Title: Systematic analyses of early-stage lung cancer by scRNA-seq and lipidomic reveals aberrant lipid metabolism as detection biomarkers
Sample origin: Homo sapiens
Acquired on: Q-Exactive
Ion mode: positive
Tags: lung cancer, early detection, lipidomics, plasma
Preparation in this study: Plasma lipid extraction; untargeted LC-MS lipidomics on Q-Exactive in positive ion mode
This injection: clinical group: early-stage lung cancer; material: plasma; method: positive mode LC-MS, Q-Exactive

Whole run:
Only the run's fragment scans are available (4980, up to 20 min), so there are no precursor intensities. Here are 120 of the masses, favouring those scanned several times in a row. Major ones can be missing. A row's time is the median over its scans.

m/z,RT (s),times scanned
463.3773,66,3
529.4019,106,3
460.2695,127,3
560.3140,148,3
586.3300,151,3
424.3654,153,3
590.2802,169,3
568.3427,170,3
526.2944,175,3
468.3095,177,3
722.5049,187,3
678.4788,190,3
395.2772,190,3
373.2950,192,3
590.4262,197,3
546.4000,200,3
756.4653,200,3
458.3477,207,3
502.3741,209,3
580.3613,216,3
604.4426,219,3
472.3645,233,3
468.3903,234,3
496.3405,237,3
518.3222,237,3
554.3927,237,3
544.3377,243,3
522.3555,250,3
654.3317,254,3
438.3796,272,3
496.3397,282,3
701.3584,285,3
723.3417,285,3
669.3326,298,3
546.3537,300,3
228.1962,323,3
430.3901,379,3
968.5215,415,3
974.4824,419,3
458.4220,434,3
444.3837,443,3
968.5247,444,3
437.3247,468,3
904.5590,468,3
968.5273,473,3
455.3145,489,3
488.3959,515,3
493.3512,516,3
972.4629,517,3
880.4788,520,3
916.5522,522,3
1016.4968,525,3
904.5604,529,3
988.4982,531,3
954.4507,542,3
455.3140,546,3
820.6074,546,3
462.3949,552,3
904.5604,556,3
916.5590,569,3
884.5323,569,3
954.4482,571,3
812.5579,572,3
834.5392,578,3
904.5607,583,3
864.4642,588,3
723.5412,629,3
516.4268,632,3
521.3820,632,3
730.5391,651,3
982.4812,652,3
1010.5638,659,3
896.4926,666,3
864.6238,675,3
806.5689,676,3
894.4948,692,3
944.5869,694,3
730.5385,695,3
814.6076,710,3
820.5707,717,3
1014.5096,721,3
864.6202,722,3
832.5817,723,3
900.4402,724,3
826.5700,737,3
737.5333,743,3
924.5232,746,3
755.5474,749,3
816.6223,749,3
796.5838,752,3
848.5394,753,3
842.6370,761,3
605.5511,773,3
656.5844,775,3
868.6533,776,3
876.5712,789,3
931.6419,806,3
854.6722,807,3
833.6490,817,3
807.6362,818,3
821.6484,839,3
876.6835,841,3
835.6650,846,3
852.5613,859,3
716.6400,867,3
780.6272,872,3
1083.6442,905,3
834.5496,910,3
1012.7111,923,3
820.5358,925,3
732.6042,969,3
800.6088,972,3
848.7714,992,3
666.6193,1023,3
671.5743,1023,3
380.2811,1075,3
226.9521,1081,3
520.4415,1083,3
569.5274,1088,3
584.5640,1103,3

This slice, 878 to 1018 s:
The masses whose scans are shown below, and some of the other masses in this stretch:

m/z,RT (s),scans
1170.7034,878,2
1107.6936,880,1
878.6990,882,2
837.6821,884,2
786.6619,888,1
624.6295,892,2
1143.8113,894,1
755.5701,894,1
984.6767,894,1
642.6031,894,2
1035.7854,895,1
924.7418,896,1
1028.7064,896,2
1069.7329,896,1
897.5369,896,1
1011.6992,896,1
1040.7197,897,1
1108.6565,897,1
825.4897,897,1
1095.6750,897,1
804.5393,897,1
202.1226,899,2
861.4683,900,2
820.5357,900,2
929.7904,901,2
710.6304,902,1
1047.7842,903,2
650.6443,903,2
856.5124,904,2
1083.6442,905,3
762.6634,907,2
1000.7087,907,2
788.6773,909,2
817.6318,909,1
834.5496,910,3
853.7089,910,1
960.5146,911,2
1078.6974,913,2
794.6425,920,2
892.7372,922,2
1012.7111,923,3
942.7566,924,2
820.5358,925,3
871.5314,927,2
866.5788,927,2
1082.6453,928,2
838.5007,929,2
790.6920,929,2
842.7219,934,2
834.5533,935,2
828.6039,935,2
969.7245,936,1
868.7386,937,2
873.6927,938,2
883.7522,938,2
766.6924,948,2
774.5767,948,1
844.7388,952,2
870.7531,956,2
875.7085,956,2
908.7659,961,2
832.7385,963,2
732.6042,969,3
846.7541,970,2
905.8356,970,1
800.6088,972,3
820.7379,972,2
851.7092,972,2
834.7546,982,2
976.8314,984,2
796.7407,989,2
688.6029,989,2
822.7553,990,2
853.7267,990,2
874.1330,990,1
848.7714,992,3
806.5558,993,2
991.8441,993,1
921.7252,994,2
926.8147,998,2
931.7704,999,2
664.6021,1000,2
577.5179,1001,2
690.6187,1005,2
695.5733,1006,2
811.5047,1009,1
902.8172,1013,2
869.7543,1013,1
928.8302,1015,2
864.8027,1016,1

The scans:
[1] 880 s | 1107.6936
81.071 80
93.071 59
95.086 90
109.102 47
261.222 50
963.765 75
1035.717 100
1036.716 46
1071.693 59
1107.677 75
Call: Small ions: 109.102 C8H13+, 95.086 C7H11+, 93.071 C7H9+, 81.071 C6H9+.

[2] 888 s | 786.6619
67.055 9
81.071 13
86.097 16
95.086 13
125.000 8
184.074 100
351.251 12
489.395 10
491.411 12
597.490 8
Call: Small ions: 95.086 C7H11+, 86.097 C5H12N+, 81.071 C6H9+, 67.055 C5H7+.

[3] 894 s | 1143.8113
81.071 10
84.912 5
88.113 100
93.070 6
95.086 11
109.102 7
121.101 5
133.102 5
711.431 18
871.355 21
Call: Small ions: 133.102 C10H13+, 121.101 C9H13+, 109.102 C8H13+, 95.086 C7H11+, 93.070 C7H9+, 88.113 C5H14N+, 81.071 C6H9+.

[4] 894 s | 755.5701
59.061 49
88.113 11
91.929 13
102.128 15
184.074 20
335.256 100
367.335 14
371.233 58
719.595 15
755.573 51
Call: Mass differences fit HCl to 719.595. Small ions: 102.128 C6H16N+, 88.113 C5H14N+, 59.061 C2H7N2+. Candidate ion formulas, none certain: C42H80N2O7P+ 0.18.

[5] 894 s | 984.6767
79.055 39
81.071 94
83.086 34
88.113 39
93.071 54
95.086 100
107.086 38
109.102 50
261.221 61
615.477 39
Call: Small ions: 109.102 C8H13+, 107.086 C8H11+, 95.086 C7H11+, 93.071 C7H9+, 88.113 C5H14N+, 83.086 C6H11+, 81.071 C6H9+, 79.055 C6H7+.

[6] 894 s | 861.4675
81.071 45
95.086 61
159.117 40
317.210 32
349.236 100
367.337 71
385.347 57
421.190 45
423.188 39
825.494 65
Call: Mass differences fit HCl to 825.494. Small ions: 159.117 C12H15+, 95.086 C7H11+, 81.071 C6H9+.

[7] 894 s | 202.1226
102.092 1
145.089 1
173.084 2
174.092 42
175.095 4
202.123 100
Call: [M+H]+ of C13H15NO; best candidate, uncertain: 6-ethoxy-2,4-dimethylquinoline, CCOc1ccc2nc(C)cc(C)c2c1. Estimated probability 0.66.
Peak formulas, by exact mass:
202.123 C13H16NO+ precursor
174.092 C11H12NO+
Chance of each structure for C13H15NO [M+H]+:
66% 6-ethoxy-2,4-dimethylquinoline, CCOc1ccc2nc(C)cc(C)c2c1
34% not listed

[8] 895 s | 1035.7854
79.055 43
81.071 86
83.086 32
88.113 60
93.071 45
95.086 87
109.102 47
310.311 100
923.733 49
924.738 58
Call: Small ions: 109.102 C8H13+, 95.086 C7H11+, 93.071 C7H9+, 88.113 C5H14N+, 83.086 C6H11+, 81.071 C6H9+, 79.055 C6H7+.

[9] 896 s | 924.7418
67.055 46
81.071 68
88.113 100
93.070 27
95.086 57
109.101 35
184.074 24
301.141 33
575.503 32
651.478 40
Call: Small ions: 109.101 C8H13+, 95.086 C7H11+, 93.070 C7H9+, 88.113 C5H14N+, 81.071 C6H9+, 67.055 C5H7+.

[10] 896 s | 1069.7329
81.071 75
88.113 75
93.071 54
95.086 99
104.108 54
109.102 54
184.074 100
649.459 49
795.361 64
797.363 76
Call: Small ions: 109.102 C8H13+, 104.108 C5H14NO+, 95.086 C7H11+, 93.071 C7H9+, 88.113 C5H14N+, 81.071 C6H9+. Commonly read as 104.108 (choline), though other structures fit.

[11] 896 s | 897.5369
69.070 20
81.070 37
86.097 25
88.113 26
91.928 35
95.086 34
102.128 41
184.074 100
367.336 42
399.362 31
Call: Small ions: 102.128 C6H16N+, 95.086 C7H11+, 88.113 C5H14N+, 86.097 C5H12N+, 81.070 C6H9+, 69.070 C5H9+.

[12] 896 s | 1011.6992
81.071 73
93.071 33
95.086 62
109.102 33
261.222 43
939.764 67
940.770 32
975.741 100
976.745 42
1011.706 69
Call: Small ions: 109.102 C8H13+, 95.086 C7H11+, 93.071 C7H9+, 81.071 C6H9+.

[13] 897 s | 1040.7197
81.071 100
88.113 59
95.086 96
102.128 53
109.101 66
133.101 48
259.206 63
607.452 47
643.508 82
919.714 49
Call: Small ions: 133.101 C10H13+, 109.101 C8H13+, 102.128 C6H16N+, 95.086 C7H11+, 88.113 C5H14N+, 81.071 C6H9+.

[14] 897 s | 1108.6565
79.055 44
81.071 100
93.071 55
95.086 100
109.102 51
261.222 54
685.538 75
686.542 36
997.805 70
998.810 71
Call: Small ions: 109.102 C8H13+, 95.086 C7H11+, 93.071 C7H9+, 81.071 C6H9+, 79.055 C6H7+.

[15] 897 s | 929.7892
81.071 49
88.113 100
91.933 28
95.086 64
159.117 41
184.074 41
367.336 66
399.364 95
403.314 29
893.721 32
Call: Small ions: 159.117 C12H15+, 95.086 C7H11+, 88.113 C5H14N+, 81.071 C6H9+.

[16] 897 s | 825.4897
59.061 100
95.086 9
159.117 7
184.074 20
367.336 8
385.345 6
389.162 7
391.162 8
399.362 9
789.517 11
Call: Mass differences fit HCl to 789.517. Small ions: 159.117 C12H15+, 95.086 C7H11+, 59.061 C2H7N2+.

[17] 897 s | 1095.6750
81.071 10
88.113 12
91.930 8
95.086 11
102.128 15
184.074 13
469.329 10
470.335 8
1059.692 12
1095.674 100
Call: Small ions: 102.128 C6H16N+, 95.086 C7H11+, 88.113 C5H14N+, 81.071 C6H9+.

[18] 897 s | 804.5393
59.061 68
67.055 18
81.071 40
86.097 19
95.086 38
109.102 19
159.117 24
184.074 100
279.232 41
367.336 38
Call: Tentative composition C42H79NO11P+. A better scan would help confirm this. Estimated probability 0.69.
Peak formulas, by exact mass:
367.336 C27H43+
279.232 C18H31O2+
184.074 C5H15NO4P+
159.117 C12H15+
109.102 C8H13+
95.086 C7H11+
86.097 C5H12N+
81.071 C6H9+
67.055 C5H7+
Chance of each structure for C42H78NO11P [M+H]+:
9% CCCCC=CCCCCCCCC(=O)OC(COC(=O)CCCCCCC1C(O)CC(O)C1C=CC(O)CCCCC)COP(=O)([O-])OCC[N+](C)(C)C
7% CCCCC=CCCCCCCCC(=O)OCC(COP(=O)([O-])OCC[N+](C)(C)C)OC(=O)CCCCCCC1C(O)CC(O)C1C=CC(O)CCCCC
84% not listed

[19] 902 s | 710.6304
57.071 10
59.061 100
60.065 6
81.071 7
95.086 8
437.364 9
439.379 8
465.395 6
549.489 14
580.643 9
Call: Composition C43H84NO6+; not identified further. Some main peaks are unassigned, so the spectrum may be mixed.

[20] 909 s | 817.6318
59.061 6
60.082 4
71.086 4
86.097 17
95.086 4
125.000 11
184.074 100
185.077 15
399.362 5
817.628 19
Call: Small ions: 86.097 C5H12N+, 59.061 C2H7N2+.

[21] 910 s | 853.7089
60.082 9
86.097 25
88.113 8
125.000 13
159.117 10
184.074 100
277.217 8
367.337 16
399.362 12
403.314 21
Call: Small ions: 159.117 C12H15+, 88.113 C5H14N+, 86.097 C5H12N+, 60.082 C3H10N+.

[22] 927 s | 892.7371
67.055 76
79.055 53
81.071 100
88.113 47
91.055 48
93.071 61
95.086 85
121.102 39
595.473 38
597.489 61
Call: Composition C57H98NO6+; not identified further. A better scan would help confirm this. Estimated probability 0.97.
Peak formulas, by exact mass:
597.489 C39H65O4+
595.473 C39H63O4+
121.102 C9H13+
95.086 C7H11+
93.071 C7H9+
91.055 C7H7+
81.071 C6H9+
79.055 C6H7+
67.055 C5H7+

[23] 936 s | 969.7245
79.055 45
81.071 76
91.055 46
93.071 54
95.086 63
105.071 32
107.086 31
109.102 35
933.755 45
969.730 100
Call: Mass differences fit HCl to 933.755. Small ions: 109.102 C8H13+, 107.086 C8H11+, 105.071 C8H9+, 95.086 C7H11+, 93.071 C7H9+, 91.055 C7H7+, 81.071 C6H9+, 79.055 C6H7+. Commonly read as 91.055 (benzyl or tropylium), though other structures fit.

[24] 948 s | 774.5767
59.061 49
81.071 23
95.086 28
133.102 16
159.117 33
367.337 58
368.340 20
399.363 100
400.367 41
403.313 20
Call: Small ions: 159.117 C12H15+, 133.102 C10H13+, 95.086 C7H11+, 81.071 C6H9+, 59.061 C2H7N2+.

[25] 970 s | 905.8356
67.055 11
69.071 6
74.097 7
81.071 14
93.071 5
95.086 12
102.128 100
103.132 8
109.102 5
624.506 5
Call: Tentative composition C57H110NO6+. Estimated probability 0.83. Likely class: Glycerolipids. The selected precursor is its M+1 isotope peak.

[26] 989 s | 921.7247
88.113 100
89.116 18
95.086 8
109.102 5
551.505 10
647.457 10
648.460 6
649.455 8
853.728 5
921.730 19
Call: Small ions: 109.102 C8H13+, 95.086 C7H11+, 88.113 C5H14N+.

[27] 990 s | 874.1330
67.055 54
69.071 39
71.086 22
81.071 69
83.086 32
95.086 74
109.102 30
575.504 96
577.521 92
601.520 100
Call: Small ions: 109.102 C8H13+, 95.086 C7H11+, 83.086 C6H11+, 81.071 C6H9+, 71.086 C5H11+, 69.071 C5H9+, 67.055 C5H7+.

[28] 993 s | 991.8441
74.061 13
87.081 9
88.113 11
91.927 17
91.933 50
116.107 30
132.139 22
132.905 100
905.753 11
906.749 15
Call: Composition C63H111N2O6+; not identified further. Another ion of the same compound would help confirm this. Some main peaks are unassigned, so the spectrum may be mixed.

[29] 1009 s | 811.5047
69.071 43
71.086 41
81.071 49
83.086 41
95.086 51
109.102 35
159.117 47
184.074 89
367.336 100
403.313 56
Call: Small ions: 159.117 C12H15+, 109.102 C8H13+, 95.086 C7H11+, 83.086 C6H11+, 81.071 C6H9+, 71.086 C5H11+, 69.071 C5H9+.

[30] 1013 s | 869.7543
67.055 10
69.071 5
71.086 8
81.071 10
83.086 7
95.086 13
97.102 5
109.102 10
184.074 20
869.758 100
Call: Small ions: 109.102 C8H13+, 97.102 C7H13+, 95.086 C7H11+, 83.086 C6H11+, 81.071 C6H9+, 71.086 C5H11+, 69.071 C5H9+, 67.055 C5H7+.

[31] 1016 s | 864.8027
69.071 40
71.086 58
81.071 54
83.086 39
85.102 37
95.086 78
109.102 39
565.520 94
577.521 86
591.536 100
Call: triacylglycerol; TG 51:1; C54H102O6; [M+NH4]+.
Peak formulas, by exact mass:
591.536 C38H71O4+
577.521 C37H69O4+
565.520 C36H69O4+
109.102 C8H13+
95.086 C7H11+
85.102 C6H13+
83.086 C6H11+
81.071 C6H9+
71.086 C5H11+
69.071 C5H9+

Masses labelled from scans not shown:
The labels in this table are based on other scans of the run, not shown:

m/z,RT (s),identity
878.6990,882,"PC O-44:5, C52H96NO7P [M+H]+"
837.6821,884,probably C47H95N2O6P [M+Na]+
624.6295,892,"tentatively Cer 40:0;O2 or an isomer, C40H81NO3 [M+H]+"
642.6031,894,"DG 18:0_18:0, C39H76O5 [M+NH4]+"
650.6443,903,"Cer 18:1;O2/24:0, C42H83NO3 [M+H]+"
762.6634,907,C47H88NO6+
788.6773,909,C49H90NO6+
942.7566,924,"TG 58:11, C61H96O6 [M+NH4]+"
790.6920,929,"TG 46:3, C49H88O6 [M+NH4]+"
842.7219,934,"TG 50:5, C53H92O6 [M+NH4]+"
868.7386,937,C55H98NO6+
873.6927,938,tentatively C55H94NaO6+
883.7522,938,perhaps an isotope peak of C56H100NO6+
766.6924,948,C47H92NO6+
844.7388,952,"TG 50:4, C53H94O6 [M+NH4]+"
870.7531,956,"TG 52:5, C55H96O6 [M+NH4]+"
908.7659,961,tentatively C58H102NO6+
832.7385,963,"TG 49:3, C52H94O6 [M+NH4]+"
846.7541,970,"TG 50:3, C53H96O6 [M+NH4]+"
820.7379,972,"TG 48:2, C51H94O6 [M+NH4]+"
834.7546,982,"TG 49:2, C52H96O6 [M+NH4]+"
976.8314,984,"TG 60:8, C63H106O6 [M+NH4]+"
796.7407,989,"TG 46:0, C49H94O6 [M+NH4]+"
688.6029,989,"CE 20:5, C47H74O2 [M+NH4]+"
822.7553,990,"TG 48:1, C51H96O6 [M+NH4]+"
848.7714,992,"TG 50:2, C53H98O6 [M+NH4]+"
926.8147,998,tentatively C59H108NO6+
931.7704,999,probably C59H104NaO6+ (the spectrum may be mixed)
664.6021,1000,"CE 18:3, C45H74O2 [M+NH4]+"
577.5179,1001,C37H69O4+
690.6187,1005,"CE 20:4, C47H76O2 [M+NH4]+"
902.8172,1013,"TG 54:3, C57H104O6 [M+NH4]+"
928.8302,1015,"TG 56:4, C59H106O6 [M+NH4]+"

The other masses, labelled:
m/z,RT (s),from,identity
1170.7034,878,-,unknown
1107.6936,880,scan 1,unknown
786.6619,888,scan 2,unknown
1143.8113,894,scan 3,unknown
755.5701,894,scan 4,unknown
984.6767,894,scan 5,unknown
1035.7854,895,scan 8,unknown
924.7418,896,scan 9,unknown
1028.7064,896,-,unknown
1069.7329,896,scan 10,unknown
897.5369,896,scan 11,unknown
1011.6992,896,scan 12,unknown
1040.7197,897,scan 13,unknown
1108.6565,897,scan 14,unknown
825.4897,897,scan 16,unknown
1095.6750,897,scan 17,unknown
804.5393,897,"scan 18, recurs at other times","tentatively C42H79NO11P+ (perhaps background, or a peak's tail)"
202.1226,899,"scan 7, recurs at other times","tentatively 6-ethoxy-2,4-dimethylquinoline, C13H15NO [M+H]+ (perhaps background, or a peak's tail)"
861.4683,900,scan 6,unknown
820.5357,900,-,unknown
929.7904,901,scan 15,unknown
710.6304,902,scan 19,probably C43H84NO6+ (the spectrum may be mixed)
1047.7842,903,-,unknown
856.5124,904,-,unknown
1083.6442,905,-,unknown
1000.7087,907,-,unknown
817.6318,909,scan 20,unknown
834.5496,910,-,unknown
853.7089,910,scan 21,unknown
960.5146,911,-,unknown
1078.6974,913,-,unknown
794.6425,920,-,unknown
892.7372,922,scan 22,probably C57H98NO6+
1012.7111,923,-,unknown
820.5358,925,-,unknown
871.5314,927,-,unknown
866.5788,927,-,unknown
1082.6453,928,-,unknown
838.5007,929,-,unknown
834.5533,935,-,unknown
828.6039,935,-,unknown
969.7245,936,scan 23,unknown
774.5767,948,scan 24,unknown
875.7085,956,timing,probably [M+Na]+ of the molecule that gives 870.7531 (TG 52:5)
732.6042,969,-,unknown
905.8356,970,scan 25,perhaps an isotope peak of C57H110NO6+
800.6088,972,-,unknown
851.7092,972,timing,probably [M+Na]+ of the molecule that gives 846.7541 (TG 50:3)
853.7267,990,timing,probably [M+Na]+ of the molecule that gives 848.7714 (TG 50:2)
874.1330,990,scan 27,unknown
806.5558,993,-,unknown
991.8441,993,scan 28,probably C63H111N2O6+ (the spectrum may be mixed)
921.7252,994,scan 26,unknown
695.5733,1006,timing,probably [M+Na]+ of the molecule that gives 690.6187 (CE 20:4)
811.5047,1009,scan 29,unknown
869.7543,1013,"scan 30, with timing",probably [M+Na]+ of the molecule that gives 864.8027 (TG 51:1)
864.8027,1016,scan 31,"TG 51:1, C54H102O6 [M+NH4]+"

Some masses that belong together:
- At 956 s, 2 masses probably come from one molecule, TG 52:5 (C55H96O6): 870.7531 [M+NH4]+ and 875.7085 [M+Na]+.
- At 970 s, 2 masses probably come from one molecule, TG 50:3 (C53H96O6): 846.7541 [M+NH4]+ and 851.7092 [M+Na]+.
- At 992 s, 2 masses probably come from one molecule, TG 50:2 (C53H98O6): 848.7714 [M+NH4]+ and 853.7267 [M+Na]+.
- At 1005 s, 2 masses probably come from one molecule, CE 20:4 (C47H76O2): 690.6187 [M+NH4]+ and 695.5733 [M+Na]+.
- At 1016 s, 2 masses probably come from one molecule, TG 51:1 (C54H102O6): 864.8027 [M+NH4]+ and 869.7543 [M+Na]+.